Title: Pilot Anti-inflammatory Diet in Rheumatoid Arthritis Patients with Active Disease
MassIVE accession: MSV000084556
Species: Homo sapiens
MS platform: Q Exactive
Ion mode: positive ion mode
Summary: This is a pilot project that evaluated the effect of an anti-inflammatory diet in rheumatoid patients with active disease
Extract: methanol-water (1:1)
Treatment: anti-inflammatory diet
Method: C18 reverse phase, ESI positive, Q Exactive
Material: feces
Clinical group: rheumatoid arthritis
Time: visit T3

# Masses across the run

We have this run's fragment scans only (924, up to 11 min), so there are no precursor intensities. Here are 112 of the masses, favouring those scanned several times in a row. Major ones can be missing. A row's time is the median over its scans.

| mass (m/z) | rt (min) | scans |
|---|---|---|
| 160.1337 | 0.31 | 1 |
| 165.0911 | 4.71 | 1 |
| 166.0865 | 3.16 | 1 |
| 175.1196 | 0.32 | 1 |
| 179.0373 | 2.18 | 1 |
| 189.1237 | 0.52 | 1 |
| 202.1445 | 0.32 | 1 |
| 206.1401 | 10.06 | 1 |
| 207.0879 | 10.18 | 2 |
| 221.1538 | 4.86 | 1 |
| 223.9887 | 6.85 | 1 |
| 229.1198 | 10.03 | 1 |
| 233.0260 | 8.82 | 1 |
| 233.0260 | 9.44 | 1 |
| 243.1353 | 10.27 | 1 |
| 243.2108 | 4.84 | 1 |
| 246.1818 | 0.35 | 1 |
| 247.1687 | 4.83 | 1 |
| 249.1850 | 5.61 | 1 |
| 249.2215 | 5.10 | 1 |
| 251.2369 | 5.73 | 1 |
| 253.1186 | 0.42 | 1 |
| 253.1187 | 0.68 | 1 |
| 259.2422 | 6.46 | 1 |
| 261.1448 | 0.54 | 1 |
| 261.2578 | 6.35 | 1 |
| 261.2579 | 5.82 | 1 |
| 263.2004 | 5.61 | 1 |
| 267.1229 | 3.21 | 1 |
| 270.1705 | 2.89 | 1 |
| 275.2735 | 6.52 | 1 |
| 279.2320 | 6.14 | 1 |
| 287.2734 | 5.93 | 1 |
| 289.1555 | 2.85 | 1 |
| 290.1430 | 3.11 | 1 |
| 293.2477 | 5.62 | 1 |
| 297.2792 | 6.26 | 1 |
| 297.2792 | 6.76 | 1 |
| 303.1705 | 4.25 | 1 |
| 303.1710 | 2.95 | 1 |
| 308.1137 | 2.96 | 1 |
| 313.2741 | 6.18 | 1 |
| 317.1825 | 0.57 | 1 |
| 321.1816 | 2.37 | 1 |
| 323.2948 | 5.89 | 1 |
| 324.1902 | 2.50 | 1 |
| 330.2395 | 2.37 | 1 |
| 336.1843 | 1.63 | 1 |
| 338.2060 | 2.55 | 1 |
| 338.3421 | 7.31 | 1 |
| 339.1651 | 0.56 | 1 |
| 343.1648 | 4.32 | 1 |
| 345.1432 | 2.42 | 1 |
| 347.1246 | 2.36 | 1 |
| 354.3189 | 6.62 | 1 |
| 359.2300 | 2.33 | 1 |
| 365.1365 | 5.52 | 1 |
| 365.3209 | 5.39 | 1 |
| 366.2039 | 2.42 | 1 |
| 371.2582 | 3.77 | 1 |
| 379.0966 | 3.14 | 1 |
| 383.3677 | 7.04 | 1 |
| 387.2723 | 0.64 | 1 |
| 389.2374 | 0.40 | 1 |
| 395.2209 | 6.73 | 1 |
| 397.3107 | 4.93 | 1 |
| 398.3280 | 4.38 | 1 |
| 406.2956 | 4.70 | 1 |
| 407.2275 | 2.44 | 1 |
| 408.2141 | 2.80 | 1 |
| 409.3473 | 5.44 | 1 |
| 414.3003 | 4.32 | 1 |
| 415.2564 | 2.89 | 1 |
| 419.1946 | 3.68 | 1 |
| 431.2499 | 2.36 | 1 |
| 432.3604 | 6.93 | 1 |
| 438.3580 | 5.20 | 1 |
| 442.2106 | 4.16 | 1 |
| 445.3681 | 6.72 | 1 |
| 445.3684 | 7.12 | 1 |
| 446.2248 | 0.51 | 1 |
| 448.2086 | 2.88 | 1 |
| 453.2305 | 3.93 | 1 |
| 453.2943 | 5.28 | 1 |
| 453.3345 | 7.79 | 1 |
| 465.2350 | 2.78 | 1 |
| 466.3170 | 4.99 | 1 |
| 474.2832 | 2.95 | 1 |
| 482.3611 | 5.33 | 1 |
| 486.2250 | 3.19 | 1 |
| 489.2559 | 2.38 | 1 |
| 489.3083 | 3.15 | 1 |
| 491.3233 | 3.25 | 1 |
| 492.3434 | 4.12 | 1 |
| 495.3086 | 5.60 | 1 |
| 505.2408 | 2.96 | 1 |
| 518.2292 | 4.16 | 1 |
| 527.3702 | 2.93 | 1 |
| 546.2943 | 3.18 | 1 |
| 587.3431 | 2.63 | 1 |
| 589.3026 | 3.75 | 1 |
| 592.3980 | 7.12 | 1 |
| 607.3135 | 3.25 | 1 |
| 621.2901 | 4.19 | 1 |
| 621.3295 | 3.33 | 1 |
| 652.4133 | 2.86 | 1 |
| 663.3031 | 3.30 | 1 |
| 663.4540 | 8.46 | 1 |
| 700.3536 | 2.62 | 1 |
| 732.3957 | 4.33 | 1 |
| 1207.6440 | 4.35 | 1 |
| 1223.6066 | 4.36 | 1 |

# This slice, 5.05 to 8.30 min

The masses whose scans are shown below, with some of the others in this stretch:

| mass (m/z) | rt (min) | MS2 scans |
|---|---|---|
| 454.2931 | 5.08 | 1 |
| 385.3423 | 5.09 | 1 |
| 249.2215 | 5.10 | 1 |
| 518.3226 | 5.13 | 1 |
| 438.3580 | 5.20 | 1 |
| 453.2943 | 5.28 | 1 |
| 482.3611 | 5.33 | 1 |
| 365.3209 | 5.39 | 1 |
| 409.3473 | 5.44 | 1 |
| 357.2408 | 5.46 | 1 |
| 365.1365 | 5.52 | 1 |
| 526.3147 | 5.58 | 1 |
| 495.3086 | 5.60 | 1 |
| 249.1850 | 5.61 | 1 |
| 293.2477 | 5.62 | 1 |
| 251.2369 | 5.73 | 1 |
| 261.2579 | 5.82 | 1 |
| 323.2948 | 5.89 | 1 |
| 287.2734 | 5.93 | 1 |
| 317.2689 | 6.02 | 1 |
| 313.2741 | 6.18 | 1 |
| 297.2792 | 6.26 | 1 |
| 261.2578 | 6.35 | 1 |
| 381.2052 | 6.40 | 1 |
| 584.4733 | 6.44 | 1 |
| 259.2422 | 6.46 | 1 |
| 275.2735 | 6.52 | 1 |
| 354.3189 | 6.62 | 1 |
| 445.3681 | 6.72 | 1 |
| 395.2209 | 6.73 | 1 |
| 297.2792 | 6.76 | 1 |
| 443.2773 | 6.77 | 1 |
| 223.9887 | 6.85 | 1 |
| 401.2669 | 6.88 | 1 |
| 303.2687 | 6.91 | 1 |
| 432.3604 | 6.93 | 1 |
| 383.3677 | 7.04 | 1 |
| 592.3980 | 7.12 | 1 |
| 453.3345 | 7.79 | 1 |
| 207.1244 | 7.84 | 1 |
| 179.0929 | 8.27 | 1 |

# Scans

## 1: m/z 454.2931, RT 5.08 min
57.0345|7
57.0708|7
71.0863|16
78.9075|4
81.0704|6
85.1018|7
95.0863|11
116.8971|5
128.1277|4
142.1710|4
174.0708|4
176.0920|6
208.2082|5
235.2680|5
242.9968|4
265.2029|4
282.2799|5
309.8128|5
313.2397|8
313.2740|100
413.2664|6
Level 3: LPE 16:0 | C21H44NO7P | [M+H]+. The spectrum gives chain length, not branching or attachment site.
Assigned peaks:
57.0345 C3H5O+
57.0708 C4H9+
71.0863 C5H11+
81.0704 C6H9+
85.1018 C6H13+
95.0863 C7H11+
176.0920 C7H14NO4+
282.2799 C18H36NO+
313.2397 C18H33O4+
313.2740 C19H37O3+
413.2664 C19H42O7P+

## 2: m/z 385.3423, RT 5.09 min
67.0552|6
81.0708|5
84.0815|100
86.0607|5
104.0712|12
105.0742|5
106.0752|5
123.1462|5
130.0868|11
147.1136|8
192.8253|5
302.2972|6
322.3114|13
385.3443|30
Ion C22H45N2O3+, likely [M+H]+ of C22H44N2O3; structure open. Estimated probability 0.95. Likely class: Carboxylic acids and derivatives.
Assigned peaks:
67.0552 C5H7+
81.0708 C6H9+
84.0815 C5H10N+
86.0607 C4H8NO+
104.0712 C4H10NO2+
130.0868 C6H12NO2+
147.1136 C6H15N2O2+
322.3114 C21H40NO+
385.3443 C22H45N2O3+ precursor
Structure candidates for C22H44N2O3 [M+H]+, most likely first:
2-amino-6-(hexadecanoylamino)hexanoic acid, CCCCCCCCCCCCCCCC(=O)NCCCCC(N)C(=O)O (0.18)
Lys-C16:0, CCCCCCCCCCCCCCCC(=O)NC(CCCCN)C(=O)O (0.12)
not listed (0.70)

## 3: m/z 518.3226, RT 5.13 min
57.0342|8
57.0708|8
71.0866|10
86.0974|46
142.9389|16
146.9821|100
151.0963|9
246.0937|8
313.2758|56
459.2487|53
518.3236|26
Likely the lipid LPC 16:0 (C24H50NO7P, [M+Na]+). Estimated probability 0.70.
Assigned peaks:
57.0342 C3H5O+
57.0708 C4H9+
71.0866 C5H11+
86.0974 C5H12N+
146.9821 C2H5NaO4P+
151.0963 C6H15O4+
313.2758 C19H37O3+
459.2487 C21H41NaO7P+
518.3236 C24H50NNaO7P+ precursor

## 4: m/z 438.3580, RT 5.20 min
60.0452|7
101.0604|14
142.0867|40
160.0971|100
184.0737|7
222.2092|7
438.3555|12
Ion C26H48NO4+, likely [M+H]+ of C26H47NO4; structure open. Estimated probability 0.73.
Assigned peaks:
60.0452 C2H6NO+
101.0604 C5H9O2+
142.0867 C7H12NO2+
160.0971 C7H14NO3+
438.3555 C26H48NO4+ precursor

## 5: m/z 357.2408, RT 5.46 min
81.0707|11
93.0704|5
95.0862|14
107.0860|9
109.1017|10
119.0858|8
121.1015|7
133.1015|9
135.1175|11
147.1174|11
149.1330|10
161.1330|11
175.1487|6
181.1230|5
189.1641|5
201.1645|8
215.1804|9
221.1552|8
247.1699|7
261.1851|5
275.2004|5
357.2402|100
Ion formula probably C21H34NaO3+. Another ion of the same compound would help confirm this. Estimated probability 0.82.
Assigned peaks:
81.0707 C6H9+
93.0704 C7H9+
95.0862 C7H11+
107.0860 C8H11+
109.1017 C8H13+
119.0858 C9H11+
121.1015 C9H13+
133.1015 C10H13+
135.1175 C10H15+
147.1174 C11H15+
149.1330 C11H17+
161.1330 C12H17+
175.1487 C13H19+
181.1230 C11H17O2+
189.1641 C14H21+
201.1645 C15H21+
215.1804 C16H23+
221.1552 C14H21O2+
247.1699 C16H23O2+
261.1851 C17H25O2+
357.2402 C21H34NaO3+ precursor

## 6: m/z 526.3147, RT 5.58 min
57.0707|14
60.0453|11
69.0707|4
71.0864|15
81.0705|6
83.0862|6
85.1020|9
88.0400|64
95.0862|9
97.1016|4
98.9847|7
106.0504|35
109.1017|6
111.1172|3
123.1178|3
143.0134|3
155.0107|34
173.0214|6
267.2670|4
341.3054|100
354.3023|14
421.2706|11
A weak lead: LPS 18:0, C24H48NO9P, [M+H]+. Estimated probability 0.69.
Assigned peaks:
57.0707 C4H9+
60.0453 C2H6NO+
69.0707 C5H9+
71.0864 C5H11+
81.0705 C6H9+
83.0862 C6H11+
85.1020 C6H13+
88.0400 C3H6NO2+
95.0862 C7H11+
97.1016 C7H13+
98.9847 H4O4P+
106.0504 C3H8NO3+
109.1017 C8H13+
155.0107 C3H8O5P+
173.0214 C3H10O6P+
341.3054 C21H41O3+
354.3023 C21H40NO3+

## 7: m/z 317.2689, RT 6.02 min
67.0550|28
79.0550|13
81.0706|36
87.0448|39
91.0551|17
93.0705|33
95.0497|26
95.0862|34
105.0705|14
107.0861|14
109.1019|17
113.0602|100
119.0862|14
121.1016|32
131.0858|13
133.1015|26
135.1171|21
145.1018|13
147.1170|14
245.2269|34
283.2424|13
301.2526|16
Ion formula probably C18H37O4+. Estimated probability 0.80.
Assigned peaks:
67.0550 C5H7+
79.0550 C6H7+
81.0706 C6H9+
87.0448 C4H7O2+
91.0551 C7H7+
93.0705 C7H9+
95.0497 C6H7O+
95.0862 C7H11+
105.0705 C8H9+
107.0861 C8H11+
109.1019 C8H13+
113.0602 C6H9O2+
119.0862 C9H11+
121.1016 C9H13+
131.0858 C10H11+
133.1015 C10H13+
135.1171 C10H15+
145.1018 C11H13+
147.1170 C11H15+
245.2269 C18H29+
Structure candidates for C18H36O4 [M+H]+, most likely first:
10,18-dihydroxyoctadecanoic acid, O=C(O)CCCCCCCCC(O)CCCCCCCCO (0.05)
9,10-Dihydroxystearic acid, CCCCCCCCC(O)C(O)CCCCCCCC(=O)O (0.04)
9,18-dihydroxyoctadecanoic acid, O=C(O)CCCCCCCC(O)CCCCCCCCCO (0.04)
not listed (0.87)

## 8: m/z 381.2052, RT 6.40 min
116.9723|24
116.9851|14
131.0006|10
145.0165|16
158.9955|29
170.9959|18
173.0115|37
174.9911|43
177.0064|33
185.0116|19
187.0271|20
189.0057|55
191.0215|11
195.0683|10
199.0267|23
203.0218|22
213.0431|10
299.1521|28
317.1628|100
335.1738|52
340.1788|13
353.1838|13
Unassigned.

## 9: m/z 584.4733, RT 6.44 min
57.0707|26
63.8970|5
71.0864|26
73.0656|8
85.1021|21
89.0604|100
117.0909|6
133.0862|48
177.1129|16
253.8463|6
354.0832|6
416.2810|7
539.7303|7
[M+NH4]+ of C30H62O9; a weak lead is CCCCCCCCCCCCCCOCCOCCOCCOCCOCCOCCOCCOCCO or something close to it. Estimated probability 0.60. Likely class: Organooxygen compounds.
Assigned peaks:
57.0707 C4H9+
71.0864 C5H11+
73.0656 C4H9O+
85.1021 C6H13+
89.0604 C4H9O2+
117.0909 C6H13O2+
133.0862 C6H13O3+
177.1129 C8H17O4+

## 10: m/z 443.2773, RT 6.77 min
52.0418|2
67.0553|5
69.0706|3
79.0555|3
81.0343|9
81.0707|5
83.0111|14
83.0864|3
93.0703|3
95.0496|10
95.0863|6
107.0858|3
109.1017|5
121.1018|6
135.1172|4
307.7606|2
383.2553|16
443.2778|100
Ion C25H40NaO5+, likely [M+Na]+ of C25H40O5; structure open. Estimated probability 0.99.
Assigned peaks:
67.0553 C5H7+
69.0706 C5H9+
79.0555 C6H7+
81.0343 C5H5O+
81.0707 C6H9+
83.0111 C2H4NaO2+
83.0864 C6H11+
93.0703 C7H9+
95.0496 C6H7O+
95.0863 C7H11+
107.0858 C8H11+
109.1017 C8H13+
121.1018 C9H13+
135.1172 C10H15+
443.2778 C25H40NaO5+ precursor

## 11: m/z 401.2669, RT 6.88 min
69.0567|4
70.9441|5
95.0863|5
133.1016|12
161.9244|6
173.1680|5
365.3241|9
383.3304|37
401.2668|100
Ion formula probably C23H38NaO4+. Another ion of the same compound would help confirm this.

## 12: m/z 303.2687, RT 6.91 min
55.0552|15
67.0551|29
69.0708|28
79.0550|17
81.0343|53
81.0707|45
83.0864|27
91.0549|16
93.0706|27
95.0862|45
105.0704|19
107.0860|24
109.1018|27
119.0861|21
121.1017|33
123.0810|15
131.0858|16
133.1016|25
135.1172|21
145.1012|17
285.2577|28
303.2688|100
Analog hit: FA 20:3 | [M+H-H2O]+ | delta +14.0157 | +CH2. Ion formula C21H35O+. Probably one more CH2 (methylated form or homolog); the site is not known. The formula is firmer than the structure.
Assigned peaks:
55.0552 C4H7+
67.0551 C5H7+
69.0708 C5H9+
79.0550 C6H7+
81.0707 C6H9+
83.0864 C6H11+
91.0549 C7H7+
93.0706 C7H9+
95.0862 C7H11+
105.0704 C8H9+
107.0860 C8H11+
109.1018 C8H13+
119.0861 C9H11+
121.1017 C9H13+
131.0858 C10H11+
133.1016 C10H13+
135.1172 C10H15+
145.1012 C11H13+
285.2577 C21H33+
303.2688 C21H35O+ precursor

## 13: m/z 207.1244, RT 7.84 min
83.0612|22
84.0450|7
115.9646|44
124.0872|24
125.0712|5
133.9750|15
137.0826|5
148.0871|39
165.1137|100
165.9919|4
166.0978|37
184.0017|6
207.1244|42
Composition C10H15N4O+; not identified further. Estimated probability 0.95.
Assigned peaks:
83.0612 C4H7N2+
84.0450 C4H6NO+
124.0872 C6H10N3+
125.0712 C6H9N2O+
137.0826 C6H9N4+
148.0871 C8H10N3+
165.1137 C8H13N4+
166.0978 C8H12N3O+
207.1244 C10H15N4O+ precursor

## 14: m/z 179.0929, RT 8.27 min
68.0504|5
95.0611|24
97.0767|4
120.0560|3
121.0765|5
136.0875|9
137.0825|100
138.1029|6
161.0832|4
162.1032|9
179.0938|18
Composition C8H11N4O+; not identified further. Estimated probability 1.00.
Assigned peaks:
68.0504 C4H6N+
95.0611 C5H7N2+
121.0765 C7H9N2+
136.0875 C7H10N3+
137.0825 C6H9N4+
179.0938 C8H11N4O+ precursor

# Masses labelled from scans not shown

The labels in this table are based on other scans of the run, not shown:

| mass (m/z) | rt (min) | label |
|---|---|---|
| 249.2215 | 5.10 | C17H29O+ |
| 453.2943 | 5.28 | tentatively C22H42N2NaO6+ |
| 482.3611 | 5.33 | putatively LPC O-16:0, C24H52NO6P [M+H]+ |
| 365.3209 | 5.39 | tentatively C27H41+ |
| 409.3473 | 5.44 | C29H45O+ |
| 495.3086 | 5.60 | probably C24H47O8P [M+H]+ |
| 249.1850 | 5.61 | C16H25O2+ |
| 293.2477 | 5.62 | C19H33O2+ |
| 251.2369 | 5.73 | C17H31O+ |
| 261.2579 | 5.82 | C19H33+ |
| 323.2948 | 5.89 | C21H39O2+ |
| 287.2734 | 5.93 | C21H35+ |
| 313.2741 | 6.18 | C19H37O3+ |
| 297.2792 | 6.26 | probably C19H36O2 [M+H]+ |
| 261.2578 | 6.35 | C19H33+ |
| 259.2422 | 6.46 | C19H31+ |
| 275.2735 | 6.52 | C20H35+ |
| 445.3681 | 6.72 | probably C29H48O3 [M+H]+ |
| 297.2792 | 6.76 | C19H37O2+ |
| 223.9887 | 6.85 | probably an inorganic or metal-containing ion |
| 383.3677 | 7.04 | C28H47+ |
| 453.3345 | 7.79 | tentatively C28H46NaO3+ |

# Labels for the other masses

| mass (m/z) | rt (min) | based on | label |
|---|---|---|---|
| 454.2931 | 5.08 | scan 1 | LPE 16:0, C21H44NO7P [M+H]+ |
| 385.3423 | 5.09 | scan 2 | probably C22H44N2O3 [M+H]+ |
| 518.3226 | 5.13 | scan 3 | likely LPC 16:0, C24H50NO7P [M+Na]+ |
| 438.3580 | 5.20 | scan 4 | probably C26H47NO4 [M+H]+ |
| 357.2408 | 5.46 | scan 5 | tentatively C21H34NaO3+ |
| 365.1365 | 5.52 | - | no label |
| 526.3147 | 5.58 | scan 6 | tentatively LPS 18:0, C24H48NO9P [M+H]+ |
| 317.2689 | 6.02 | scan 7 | tentatively C18H37O4+ |
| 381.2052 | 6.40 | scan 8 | no label |
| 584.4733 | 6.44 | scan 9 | tentatively CCCCCCCCCCCCCCOCCOCCOCCOCCOCCOCCOCCOCCO or an isomer, C30H62O9 [M+NH4]+, usually a lab contaminant |
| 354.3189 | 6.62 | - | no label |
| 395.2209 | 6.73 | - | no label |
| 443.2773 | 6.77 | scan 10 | probably C25H40O5 [M+Na]+ |
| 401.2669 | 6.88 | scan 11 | tentatively C23H38NaO4+ |
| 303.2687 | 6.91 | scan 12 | C21H35O+ |
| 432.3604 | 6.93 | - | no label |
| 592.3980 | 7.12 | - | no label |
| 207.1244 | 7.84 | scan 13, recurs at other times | C10H15N4O+ (perhaps background, or a peak's tail) |
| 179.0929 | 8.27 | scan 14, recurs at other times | C8H11N4O+ (perhaps background, or a peak's tail) |